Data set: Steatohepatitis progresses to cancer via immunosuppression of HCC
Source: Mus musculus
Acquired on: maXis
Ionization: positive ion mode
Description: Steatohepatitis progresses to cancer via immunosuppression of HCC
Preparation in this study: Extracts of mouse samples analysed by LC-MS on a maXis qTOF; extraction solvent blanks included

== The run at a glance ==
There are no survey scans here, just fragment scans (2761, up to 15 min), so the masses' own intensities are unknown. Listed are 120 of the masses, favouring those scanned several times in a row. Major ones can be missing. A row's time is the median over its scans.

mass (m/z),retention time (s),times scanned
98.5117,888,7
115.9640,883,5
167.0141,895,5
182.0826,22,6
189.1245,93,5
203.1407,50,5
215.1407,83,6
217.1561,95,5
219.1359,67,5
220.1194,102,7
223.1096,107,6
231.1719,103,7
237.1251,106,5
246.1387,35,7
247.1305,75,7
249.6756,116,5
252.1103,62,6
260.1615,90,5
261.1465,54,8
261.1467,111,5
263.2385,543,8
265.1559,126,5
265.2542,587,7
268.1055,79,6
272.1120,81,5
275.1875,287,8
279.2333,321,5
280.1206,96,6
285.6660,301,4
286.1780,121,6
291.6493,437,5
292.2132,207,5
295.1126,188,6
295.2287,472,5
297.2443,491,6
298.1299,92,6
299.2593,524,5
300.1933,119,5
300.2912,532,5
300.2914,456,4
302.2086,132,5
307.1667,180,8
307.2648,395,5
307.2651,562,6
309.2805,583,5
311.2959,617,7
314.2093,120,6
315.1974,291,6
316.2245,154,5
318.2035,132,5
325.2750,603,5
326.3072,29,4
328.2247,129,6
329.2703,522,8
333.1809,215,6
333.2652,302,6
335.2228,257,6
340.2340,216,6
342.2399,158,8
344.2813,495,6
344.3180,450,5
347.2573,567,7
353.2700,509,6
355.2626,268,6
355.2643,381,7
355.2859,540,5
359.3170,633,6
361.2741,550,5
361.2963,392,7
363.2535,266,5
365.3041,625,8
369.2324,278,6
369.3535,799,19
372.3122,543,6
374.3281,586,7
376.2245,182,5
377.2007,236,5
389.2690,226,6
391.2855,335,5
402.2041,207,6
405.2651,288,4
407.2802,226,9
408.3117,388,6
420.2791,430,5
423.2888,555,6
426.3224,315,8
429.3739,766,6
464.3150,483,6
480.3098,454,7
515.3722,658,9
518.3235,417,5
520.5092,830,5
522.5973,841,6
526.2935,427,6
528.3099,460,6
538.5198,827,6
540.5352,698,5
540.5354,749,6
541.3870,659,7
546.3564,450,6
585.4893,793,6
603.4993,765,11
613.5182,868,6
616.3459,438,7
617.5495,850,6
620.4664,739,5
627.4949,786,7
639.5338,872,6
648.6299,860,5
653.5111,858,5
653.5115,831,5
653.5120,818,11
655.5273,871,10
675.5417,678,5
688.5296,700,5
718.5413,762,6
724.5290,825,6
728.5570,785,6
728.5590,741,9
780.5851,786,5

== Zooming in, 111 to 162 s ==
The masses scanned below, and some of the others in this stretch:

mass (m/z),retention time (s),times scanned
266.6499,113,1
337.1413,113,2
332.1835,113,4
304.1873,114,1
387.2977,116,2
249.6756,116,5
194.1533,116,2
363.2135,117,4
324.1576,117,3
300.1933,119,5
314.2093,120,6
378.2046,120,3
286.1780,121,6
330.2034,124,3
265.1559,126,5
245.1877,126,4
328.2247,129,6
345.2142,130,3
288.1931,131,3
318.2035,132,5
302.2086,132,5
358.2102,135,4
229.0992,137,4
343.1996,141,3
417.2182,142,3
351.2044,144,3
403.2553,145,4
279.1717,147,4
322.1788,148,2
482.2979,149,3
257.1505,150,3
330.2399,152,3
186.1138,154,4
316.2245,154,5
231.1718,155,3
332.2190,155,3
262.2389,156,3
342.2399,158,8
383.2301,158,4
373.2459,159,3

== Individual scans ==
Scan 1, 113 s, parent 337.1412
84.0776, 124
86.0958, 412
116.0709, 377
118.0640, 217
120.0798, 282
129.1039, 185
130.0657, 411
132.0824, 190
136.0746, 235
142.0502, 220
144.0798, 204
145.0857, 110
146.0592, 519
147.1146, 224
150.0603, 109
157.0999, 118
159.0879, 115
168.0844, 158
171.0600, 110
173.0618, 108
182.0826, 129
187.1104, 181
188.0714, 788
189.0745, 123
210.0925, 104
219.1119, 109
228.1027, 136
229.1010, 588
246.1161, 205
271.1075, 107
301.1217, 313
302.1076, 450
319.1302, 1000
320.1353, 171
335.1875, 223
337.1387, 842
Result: Ion C16H21N2O6+, likely [M+H]+ of C16H20N2O6; structure open.
Candidates for C16H20N2O6 [M+H]+, with the chance of each:
- NC(Cc1cn(C2OC(CO)C(O)C2O)c2ccccc12)C(=O)O (in silico), p=11%
- something else, p=89%
Fragment ions:
- m/z 86.0958 C5H12N+
- m/z 116.0709 C5H10NO2+
- m/z 129.1039 C6H13N2O+
- m/z 130.0657 C9H8N+
- m/z 132.0824 C9H10N+
- m/z 142.0502 C6H8NO3+ (C10H13NO3 lost)
- m/z 145.0857 C7H13O3+ (C9H8N2O3 lost)
- m/z 182.0826 C9H12NO3+ (C7H9NO3 lost)
- m/z 188.0714 C11H10NO2+ (C5H11NO4 lost)
- m/z 210.0925 C14H12NO+
- m/z 219.1119 C12H15N2O2+ (C4H6O4 lost)
- m/z 228.1027 C14H14NO2+ (C2H7NO4 lost)
- m/z 271.1075 C15H15N2O3+
- m/z 301.1217 C16H17N2O4+ (2 H2O lost)
- m/z 319.1302 C16H19N2O5+ (H2O lost)
- m/z 337.1387 C16H21N2O6+ precursor

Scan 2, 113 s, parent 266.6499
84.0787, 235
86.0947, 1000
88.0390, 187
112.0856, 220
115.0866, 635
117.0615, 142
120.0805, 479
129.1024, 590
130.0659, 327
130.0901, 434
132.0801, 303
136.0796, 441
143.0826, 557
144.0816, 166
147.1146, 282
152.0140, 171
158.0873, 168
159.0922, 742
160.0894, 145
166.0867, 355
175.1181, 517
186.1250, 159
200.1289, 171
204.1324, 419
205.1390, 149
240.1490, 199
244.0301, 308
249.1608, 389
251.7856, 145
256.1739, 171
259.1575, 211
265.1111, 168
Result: Formula: undetermined. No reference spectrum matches.

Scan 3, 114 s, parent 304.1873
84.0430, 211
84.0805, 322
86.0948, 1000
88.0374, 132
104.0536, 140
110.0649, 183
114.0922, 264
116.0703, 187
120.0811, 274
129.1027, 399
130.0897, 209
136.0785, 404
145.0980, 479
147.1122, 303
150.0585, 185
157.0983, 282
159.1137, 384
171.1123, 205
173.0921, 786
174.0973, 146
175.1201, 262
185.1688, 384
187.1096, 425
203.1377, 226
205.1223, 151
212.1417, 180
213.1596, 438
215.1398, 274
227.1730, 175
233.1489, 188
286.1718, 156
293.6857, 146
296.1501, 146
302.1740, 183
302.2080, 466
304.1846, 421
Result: Ion C13H26N3O5+, likely [M+H]+ of C13H25N3O5; structure open.
Fragment ions:
- m/z 84.0805 C5H10N+
- m/z 114.0922 C6H12NO+ (C7H14N2O4 lost)
- m/z 116.0703 C5H10NO2+ (C8H16N2O3 lost)
- m/z 120.0811 C8H10N+
- m/z 129.1027 C6H13N2O+ (C7H13NO4 lost)
- m/z 145.0980 C6H13N2O2+ (C7H13NO3 lost)
- m/z 147.1122 C6H15N2O2+ (C7H11NO3 lost)
- m/z 157.0983 C7H13N2O2+ (C6H13NO3 lost)
- m/z 159.1137 C7H15N2O2+ (C6H11NO3 lost)
- m/z 171.1123 C8H15N2O2+ (C5H11NO3 lost)
- m/z 173.0921 C7H13N2O3+ (C6H13NO2 lost)
- m/z 187.1096 C8H15N2O3+ (C5H11NO2 lost)
- m/z 205.1223 C11H15N3O+•
- m/z 213.1596 C11H21N2O2+ (C2H5NO3 lost)
- m/z 215.1398 C10H19N2O3+ (C3H7NO2 lost)
- m/z 233.1489 C10H21N2O4+ (C3H5NO lost)
- m/z 304.1846 C13H26N3O5+ precursor

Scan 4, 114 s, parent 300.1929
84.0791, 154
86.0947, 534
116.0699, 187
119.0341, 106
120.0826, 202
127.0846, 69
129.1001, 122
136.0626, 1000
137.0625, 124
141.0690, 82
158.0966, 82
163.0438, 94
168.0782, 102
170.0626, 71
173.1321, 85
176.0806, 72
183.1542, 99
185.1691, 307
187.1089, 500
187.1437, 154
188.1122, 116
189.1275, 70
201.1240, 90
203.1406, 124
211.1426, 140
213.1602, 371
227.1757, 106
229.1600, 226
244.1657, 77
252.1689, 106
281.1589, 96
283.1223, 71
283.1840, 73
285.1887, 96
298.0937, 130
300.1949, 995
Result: Ion C14H26N3O4+, likely [M+H]+ of C14H25N3O4; structure open. This scan alone may not settle the call.
Candidates for C14H25N3O4 [M+H]+, with the chance of each:
- Ala-Pro-Ile, CCC(C)C(NC(=O)C1CCCN1C(=O)C(C)N)C(=O)O, p=9%
- Ala-Pro-Leu, CC(C)CC(NC(=O)C1CCCN1C(=O)C(C)N)C(=O)O, p=4%
- something else, p=87%
Fragment ions:
- m/z 116.0699 C5H10NO2+ (C9H16N2O2 lost)
- m/z 119.0341 C4H7O4+ (C10H19N3 lost)
- m/z 136.0626 C7H8N2O+•
- m/z 158.0966 C11H12N+
- m/z 168.0782 C7H10N3O2+ (C7H16O2 lost)
- m/z 173.1321 C13H17+
- m/z 187.1089 C8H15N2O3+ (C6H11NO lost)
- m/z 187.1437 C9H19N2O2+ (C5H7NO2 lost)
- m/z 189.1275 C13H17O+
- m/z 201.1240 C9H17N2O3+ (C5H9NO lost)
- m/z 203.1406 C9H19N2O3+ (C5H7NO lost)
- m/z 213.1602 C11H21N2O2+ (C3H5NO2 lost)
- m/z 227.1757 C12H23N2O2+ (C2H3NO2 lost)
- m/z 244.1657 C11H22N3O3+ (C3H4O lost)
- m/z 300.1949 C14H26N3O4+ precursor

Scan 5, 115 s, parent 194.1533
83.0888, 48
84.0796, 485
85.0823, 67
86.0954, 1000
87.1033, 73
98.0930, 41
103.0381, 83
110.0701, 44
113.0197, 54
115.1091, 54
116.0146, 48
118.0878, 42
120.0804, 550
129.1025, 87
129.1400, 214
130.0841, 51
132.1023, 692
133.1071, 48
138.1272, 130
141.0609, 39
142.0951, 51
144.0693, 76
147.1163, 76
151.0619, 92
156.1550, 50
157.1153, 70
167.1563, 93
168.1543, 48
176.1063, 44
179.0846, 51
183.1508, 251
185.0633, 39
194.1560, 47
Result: Fragments with one fitting formula: 129.1400 C7H17N2+. Formula: undetermined. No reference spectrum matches.

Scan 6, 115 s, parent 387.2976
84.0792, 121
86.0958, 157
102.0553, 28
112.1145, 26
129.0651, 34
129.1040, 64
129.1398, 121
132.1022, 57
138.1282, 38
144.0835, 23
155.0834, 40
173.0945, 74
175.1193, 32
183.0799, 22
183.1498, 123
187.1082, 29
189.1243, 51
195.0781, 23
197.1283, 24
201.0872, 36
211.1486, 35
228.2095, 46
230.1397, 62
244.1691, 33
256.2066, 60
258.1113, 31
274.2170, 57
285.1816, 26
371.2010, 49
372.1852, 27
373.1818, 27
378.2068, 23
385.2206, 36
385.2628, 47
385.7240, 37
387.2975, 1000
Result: Best ion formula, uncertain: C19H39N4O4+.
Fragment ions:
- m/z 86.0958 C5H12N+
- m/z 102.0553 C4H8NO2+
- m/z 129.0651 C5H9N2O2+
- m/z 129.1040 C6H13N2O+
- m/z 129.1398 C7H17N2+
- m/z 132.1022 C6H14NO2+
- m/z 138.1282 C9H16N+
- m/z 173.0945 C10H11N3+•
- m/z 175.1193 C6H15N4O2+
- m/z 183.1498 C10H19N2O+
- m/z 187.1082 C8H15N2O3+
- m/z 189.1243 C8H17N2O3+ (C11H22N2O lost)
- m/z 195.0781 C9H11N2O3+
- m/z 197.1283 C10H17N2O2+ (C9H22N2O2 lost)
- m/z 201.0872 C8H13N2O4+ (C11H26N2 lost)
- m/z 211.1486 C16H19+
- m/z 230.1397 C11H20NO4+ (C8H19N3 lost)
- m/z 244.1691 C16H22NO+
- m/z 256.2066 C18H26N+
- m/z 274.2170 C18H28NO+
- m/z 285.1816 C14H25N2O4+ (C5H14N2 lost)
- m/z 387.2975 C19H39N4O4+ precursor

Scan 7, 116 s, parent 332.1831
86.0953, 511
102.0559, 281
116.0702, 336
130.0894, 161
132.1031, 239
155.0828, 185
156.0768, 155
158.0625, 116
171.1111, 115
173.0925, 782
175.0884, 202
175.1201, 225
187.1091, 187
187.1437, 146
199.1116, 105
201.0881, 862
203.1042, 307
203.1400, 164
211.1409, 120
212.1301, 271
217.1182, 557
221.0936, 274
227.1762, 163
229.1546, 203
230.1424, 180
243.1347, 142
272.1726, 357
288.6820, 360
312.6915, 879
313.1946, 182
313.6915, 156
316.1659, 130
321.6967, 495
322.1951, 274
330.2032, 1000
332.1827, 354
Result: Ion C14H26N3O6+, likely [M+H]+ of C14H25N3O6; structure open.
Candidates for C14H25N3O6 [M+H]+, with the chance of each:
- Glu-Ala-Leu, CC(C)CC(NC(=O)C(C)NC(=O)C(N)CCC(=O)O)C(=O)O, p=7%
- Glu-Ala-Ile, CCC(C)C(NC(=O)C(C)NC(=O)C(N)CCC(=O)O)C(=O)O, p=4%
- something else, p=89%
Fragment ions:
- m/z 102.0559 C4H8NO2+
- m/z 116.0702 C5H10NO2+
- m/z 132.1031 C6H14NO2+
- m/z 155.0828 C7H11N2O2+ (C7H15NO4 lost)
- m/z 156.0768 C6H10N3O2+ (C8H16O4 lost)
- m/z 173.0925 C7H13N2O3+ (C7H13NO3 lost)
- m/z 175.0884 C10H11N2O+
- m/z 187.1091 C8H15N2O3+ (C6H11NO3 lost)
- m/z 187.1437 C9H19N2O2+ (C5H7NO4 lost)
- m/z 199.1116 C12H13N3+•
- m/z 201.0881 C8H13N2O4+ (C6H13NO2 lost)
- m/z 203.1042 C8H15N2O4+ (C6H11NO2 lost)
- m/z 203.1400 C9H19N2O3+ (C5H7NO3 lost)
- m/z 212.1301 C11H18NO3+ (C3H8N2O3 lost)
- m/z 217.1182 C9H17N2O4+ (C5H9NO2 lost)
- m/z 221.0936 C11H13N2O3+
- m/z 227.1762 C12H23N2O2+ (C2H3NO4 lost)
- m/z 229.1546 C11H21N2O3+ (C3H5NO3 lost)
- m/z 243.1347 C11H19N2O4+ (C3H7NO2 lost)
- m/z 316.1659 C14H24N2O6+•
- m/z 332.1827 C14H26N3O6+ precursor

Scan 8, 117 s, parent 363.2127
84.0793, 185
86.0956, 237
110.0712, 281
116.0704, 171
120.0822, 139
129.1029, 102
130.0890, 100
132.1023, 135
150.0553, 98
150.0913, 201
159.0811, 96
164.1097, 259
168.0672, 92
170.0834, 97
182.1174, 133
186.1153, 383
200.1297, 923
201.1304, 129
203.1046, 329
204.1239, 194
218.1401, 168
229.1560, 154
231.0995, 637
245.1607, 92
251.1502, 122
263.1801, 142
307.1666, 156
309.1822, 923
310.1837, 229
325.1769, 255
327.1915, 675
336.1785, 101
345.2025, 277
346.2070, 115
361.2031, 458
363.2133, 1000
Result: Ion C16H31N2O7+, likely [M+H]+ of C16H30N2O7; structure open. This scan alone may not settle the call.
Fragment ions:
- m/z 86.0956 C5H12N+
- m/z 116.0704 C5H10NO2+
- m/z 120.0822 C8H10N+
- m/z 129.1029 C6H13N2O+
- m/z 132.1023 C6H14NO2+
- m/z 150.0553 C8H8NO2+
- m/z 150.0913 C9H12NO+
- m/z 159.0811 C11H11O+
- m/z 168.0672 C8H10NO3+
- m/z 170.0834 C11H10N2+•
- m/z 182.1174 C10H16NO2+ (C6H15NO5 lost)
- m/z 186.1153 C12H14N2+•
- m/z 200.1297 C10H18NO3+ (C6H13NO4 lost)
- m/z 203.1046 C8H15N2O4+ (C8H16O3 lost)
- m/z 204.1239 C9H18NO4+ (C7H13NO3 lost)
- m/z 218.1401 C10H20NO4+ (C6H11NO3 lost)
- m/z 229.1560 C11H21N2O3+ (C5H10O4 lost)
- m/z 231.0995 C9H15N2O5+ (C7H16O2 lost)
- m/z 251.1502 C11H23O6+ (C5H8N2O lost)
- m/z 309.1822 C16H25N2O4+ (3 H2O lost)
- m/z 327.1915 C16H27N2O5+ (2 H2O lost)
- m/z 345.2025 C16H29N2O6+ (H2O lost)
- m/z 363.2133 C16H31N2O7+ precursor

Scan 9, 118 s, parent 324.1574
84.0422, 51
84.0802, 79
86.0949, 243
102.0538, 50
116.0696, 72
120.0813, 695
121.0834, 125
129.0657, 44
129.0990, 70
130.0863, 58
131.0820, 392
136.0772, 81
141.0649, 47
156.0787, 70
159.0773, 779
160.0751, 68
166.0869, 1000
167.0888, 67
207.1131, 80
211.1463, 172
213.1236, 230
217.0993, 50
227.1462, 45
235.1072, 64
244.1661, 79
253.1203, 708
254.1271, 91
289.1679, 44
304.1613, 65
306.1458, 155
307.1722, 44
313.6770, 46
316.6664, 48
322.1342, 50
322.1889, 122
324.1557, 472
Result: [M+H]+ of C15H21N3O5; probably Ala-Ser-Phe, CC(N)C(=O)NC(CO)C(=O)NC(Cc1ccccc1)C(=O)O or a near isomer.
Fragment ions:
- m/z 84.0802 C5H10N+
- m/z 120.0813 C8H10N+
- m/z 129.0657 C5H9N2O2+ (C10H13NO3 lost)
- m/z 130.0863 C6H12NO2+ (C9H10N2O3 lost)
- m/z 131.0820 C5H11N2O2+ (C10H11NO3 lost)
- m/z 136.0772 C8H10NO+ (C7H12N2O4 lost)
- m/z 159.0773 C6H11N2O3+ (C9H11NO2 lost)
- m/z 160.0751 C10H10NO+ (C5H12N2O4 lost)
- m/z 166.0869 C9H12NO2+ (C6H10N2O3 lost)
- m/z 207.1131 C11H15N2O2+ (C4H7NO3 lost)
- m/z 211.1463 C11H19N2O2+ (C4H3NO3 lost)
- m/z 213.1236 C10H17N2O3+ (C5H5NO2 lost)
- m/z 217.0993 C12H13N2O2+ (C3H9NO3 lost)
- m/z 235.1072 C12H15N2O3+ (C3H7NO2 lost)
- m/z 253.1203 C12H17N2O4+ (C3H5NO lost)
- m/z 306.1458 C15H20N3O4+ (H2O lost)
- m/z 324.1557 C15H22N3O5+ precursor

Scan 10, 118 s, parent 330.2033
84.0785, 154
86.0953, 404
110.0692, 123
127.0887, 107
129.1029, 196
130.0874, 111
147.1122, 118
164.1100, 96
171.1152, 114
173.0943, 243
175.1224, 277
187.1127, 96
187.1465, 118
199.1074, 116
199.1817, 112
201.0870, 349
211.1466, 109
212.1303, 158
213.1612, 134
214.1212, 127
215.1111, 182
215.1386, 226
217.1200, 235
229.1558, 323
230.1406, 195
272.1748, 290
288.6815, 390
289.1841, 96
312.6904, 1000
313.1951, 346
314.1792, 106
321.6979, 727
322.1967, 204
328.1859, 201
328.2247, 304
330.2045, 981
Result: Best ion formula, uncertain: C15H28N3O5+. This scan alone may not settle the call.

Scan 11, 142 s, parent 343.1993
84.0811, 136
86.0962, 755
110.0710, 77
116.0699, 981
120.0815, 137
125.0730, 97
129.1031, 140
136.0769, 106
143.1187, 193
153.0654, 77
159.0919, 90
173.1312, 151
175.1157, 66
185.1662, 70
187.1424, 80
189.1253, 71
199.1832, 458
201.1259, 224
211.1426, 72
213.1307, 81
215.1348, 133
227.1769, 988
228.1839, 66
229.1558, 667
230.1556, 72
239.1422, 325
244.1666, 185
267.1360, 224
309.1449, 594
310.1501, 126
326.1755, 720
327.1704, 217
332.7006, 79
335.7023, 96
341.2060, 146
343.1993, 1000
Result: Ion C15H27N4O5+, likely [M+H]+ of C15H26N4O5; structure open.
Fragment ions:
- m/z 84.0811 C5H10N+
- m/z 86.0962 C5H12N+
- m/z 110.0710 C5H8N3+
- m/z 120.0815 C8H10N+
- m/z 129.1031 C6H13N2O+
- m/z 136.0769 C8H10NO+
- m/z 143.1187 C7H15N2O+
- m/z 153.0654 C7H9N2O2+ (C8H18N2O3 lost)
- m/z 159.0919 C10H11N2+
- m/z 185.1662 C10H21N2O+ (C5H6N2O4 lost)
- m/z 189.1253 C8H17N2O3+ (C7H10N2O2 lost)
- m/z 201.1259 C12H15N3+•
- m/z 227.1769 C12H23N2O2+ (C3H4N2O3 lost)
- m/z 229.1558 C11H21N2O3+ (C4H6N2O2 lost)
- m/z 244.1666 C11H22N3O3+ (C4H5NO2 lost)
- m/z 267.1360 C13H19N2O4+ (C2H8N2O lost)
- m/z 343.1993 C15H27N4O5+ precursor

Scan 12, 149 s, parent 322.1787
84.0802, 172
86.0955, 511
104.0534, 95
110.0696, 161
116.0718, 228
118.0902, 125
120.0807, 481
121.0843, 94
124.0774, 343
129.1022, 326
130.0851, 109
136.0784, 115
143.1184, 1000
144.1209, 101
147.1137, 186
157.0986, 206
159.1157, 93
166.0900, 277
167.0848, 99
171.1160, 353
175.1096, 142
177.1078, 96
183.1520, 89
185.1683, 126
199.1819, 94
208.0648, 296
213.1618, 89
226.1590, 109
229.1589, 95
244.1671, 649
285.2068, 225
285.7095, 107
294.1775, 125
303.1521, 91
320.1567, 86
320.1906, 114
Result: Ion C16H24N3O4+, likely [M+H]+ of C16H23N3O4; structure open.
Fragment ions:
- m/z 84.0802 C5H10N+
- m/z 86.0955 C5H12N+
- m/z 116.0718 C5H10NO2+
- m/z 120.0807 C8H10N+
- m/z 129.1022 C6H13N2O+ (C10H11NO3 lost)
- m/z 143.1184 C7H15N2O+ (C9H9NO3 lost)
- m/z 147.1137 C6H15N2O2+ (C10H9NO2 lost)
- m/z 157.0986 C7H13N2O2+ (C9H11NO2 lost)
- m/z 167.0848 C13H11+
- m/z 175.1096 C7H15N2O3+ (C9H9NO lost)
- m/z 208.0648 C13H8N2O+•
- m/z 213.1618 C11H21N2O2+ (C5H3NO2 lost)

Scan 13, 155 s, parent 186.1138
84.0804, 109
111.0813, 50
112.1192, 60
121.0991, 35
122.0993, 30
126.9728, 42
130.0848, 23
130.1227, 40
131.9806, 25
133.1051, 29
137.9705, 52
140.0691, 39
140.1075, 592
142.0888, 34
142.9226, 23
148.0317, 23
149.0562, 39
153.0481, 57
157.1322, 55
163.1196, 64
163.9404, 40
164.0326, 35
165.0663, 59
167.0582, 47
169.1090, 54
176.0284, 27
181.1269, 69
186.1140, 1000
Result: Ion C9H16NO3+, likely [M+H]+ of C9H15NO3; structure open.
Fragment ions:
- m/z 84.0804 C5H10N+ (C4H6O3 lost)
- m/z 111.0813 C7H11O+ (C2H5NO2 lost)
- m/z 130.1227 C7H16NO+ (C2O2 lost)
- m/z 140.1075 C8H14NO+ (CH2O2 lost)
- m/z 186.1140 C9H16NO3+ precursor

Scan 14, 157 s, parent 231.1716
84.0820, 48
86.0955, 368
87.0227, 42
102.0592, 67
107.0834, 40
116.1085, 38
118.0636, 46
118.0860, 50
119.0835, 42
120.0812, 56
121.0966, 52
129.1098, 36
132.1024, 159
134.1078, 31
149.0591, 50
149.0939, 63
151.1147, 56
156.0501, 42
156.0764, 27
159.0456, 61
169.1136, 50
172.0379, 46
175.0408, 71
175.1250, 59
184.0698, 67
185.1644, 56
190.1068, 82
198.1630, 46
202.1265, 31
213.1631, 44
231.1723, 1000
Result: Ion C11H23N2O3+, likely [M+H]+ of C11H22N2O3; structure open. Likely class: Carboxylic acids and derivatives.
Fragment ions:
- m/z 84.0820 C5H10N+ (C6H13NO3 lost)
- m/z 86.0955 C5H12N+ (C6H11NO3 lost)
- m/z 116.1085 C6H14NO+ (C5H9NO2 lost)
- m/z 118.0860 C5H12NO2+ (C6H11NO lost)
- m/z 120.0812 C8H10N+
- m/z 121.0966 C4H13N2O2+ (C7H10O lost)
- m/z 132.1024 C6H14NO2+ (C5H9NO lost)
- m/z 149.0939 C5H13N2O3+ (C6H10 lost)
- m/z 185.1644 C10H21N2O+ (CH2O2 lost)
- m/z 231.1723 C11H23N2O3+ precursor

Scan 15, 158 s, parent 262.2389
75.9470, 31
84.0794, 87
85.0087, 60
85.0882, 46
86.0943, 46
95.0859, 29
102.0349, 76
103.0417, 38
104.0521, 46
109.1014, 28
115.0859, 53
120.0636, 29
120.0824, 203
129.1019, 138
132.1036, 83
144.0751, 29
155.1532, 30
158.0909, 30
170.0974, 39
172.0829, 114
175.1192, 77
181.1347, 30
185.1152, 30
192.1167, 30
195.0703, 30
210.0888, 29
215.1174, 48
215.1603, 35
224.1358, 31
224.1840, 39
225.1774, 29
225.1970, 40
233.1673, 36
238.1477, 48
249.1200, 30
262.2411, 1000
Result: Fragments with one fitting formula: 132.1036 C6H14NO2+. Formula: undetermined. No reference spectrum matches.

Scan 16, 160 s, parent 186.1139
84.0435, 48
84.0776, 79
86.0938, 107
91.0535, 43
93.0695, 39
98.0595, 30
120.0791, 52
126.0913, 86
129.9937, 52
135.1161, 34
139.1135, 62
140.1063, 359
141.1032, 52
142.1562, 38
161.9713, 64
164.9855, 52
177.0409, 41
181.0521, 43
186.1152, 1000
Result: Formula candidates: C9H16NO3+, score 0.75. The first would be C9H15NO3 as [M+H]+. If C9H16NO3+: peaks explained: 140.1063 C8H14NO+, 126.0913 C7H12NO+, 98.0595 C5H8NO+, 93.0695 C7H9+, 91.0535 C7H7+, 84.0435 C4H6NO+. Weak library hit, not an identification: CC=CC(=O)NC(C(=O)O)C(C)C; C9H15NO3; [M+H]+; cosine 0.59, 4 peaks.

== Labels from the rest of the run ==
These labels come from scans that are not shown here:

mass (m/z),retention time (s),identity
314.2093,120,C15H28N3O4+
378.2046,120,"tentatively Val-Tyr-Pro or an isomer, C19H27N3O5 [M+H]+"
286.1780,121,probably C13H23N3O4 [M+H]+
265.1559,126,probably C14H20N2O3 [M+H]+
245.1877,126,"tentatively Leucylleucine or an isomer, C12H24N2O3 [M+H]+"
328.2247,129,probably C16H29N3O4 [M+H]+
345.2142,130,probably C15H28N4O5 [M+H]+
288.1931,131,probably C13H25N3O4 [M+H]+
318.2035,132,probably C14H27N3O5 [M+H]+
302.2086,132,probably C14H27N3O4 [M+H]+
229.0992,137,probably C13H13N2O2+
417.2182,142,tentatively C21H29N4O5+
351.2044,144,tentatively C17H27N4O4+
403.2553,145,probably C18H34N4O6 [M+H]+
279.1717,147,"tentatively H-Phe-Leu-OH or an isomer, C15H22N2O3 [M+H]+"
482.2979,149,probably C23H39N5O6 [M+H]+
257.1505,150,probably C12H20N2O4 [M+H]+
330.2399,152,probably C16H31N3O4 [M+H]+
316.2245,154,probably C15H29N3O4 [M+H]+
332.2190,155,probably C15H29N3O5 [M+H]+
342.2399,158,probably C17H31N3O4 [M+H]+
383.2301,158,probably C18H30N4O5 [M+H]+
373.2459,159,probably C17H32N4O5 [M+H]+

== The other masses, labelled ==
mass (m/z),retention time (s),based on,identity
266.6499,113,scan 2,not assigned
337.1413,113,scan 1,probably C16H20N2O6 [M+H]+
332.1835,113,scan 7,probably C14H25N3O6 [M+H]+
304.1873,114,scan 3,probably C13H25N3O5 [M+H]+
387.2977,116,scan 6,tentatively C19H39N4O4+
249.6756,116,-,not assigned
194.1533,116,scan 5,not assigned
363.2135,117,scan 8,probably C16H30N2O7 [M+H]+
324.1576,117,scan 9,"likely Ala-Ser-Phe or an isomer, C15H21N3O5 [M+H]+"
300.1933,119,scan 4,probably C14H25N3O4 [M+H]+
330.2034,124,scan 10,tentatively C15H28N3O5+
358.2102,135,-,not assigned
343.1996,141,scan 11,probably C15H26N4O5 [M+H]+
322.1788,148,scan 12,probably C16H23N3O4 [M+H]+
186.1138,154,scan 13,probably C9H15NO3 [M+H]+
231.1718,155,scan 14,probably C11H22N2O3 [M+H]+
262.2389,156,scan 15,not assigned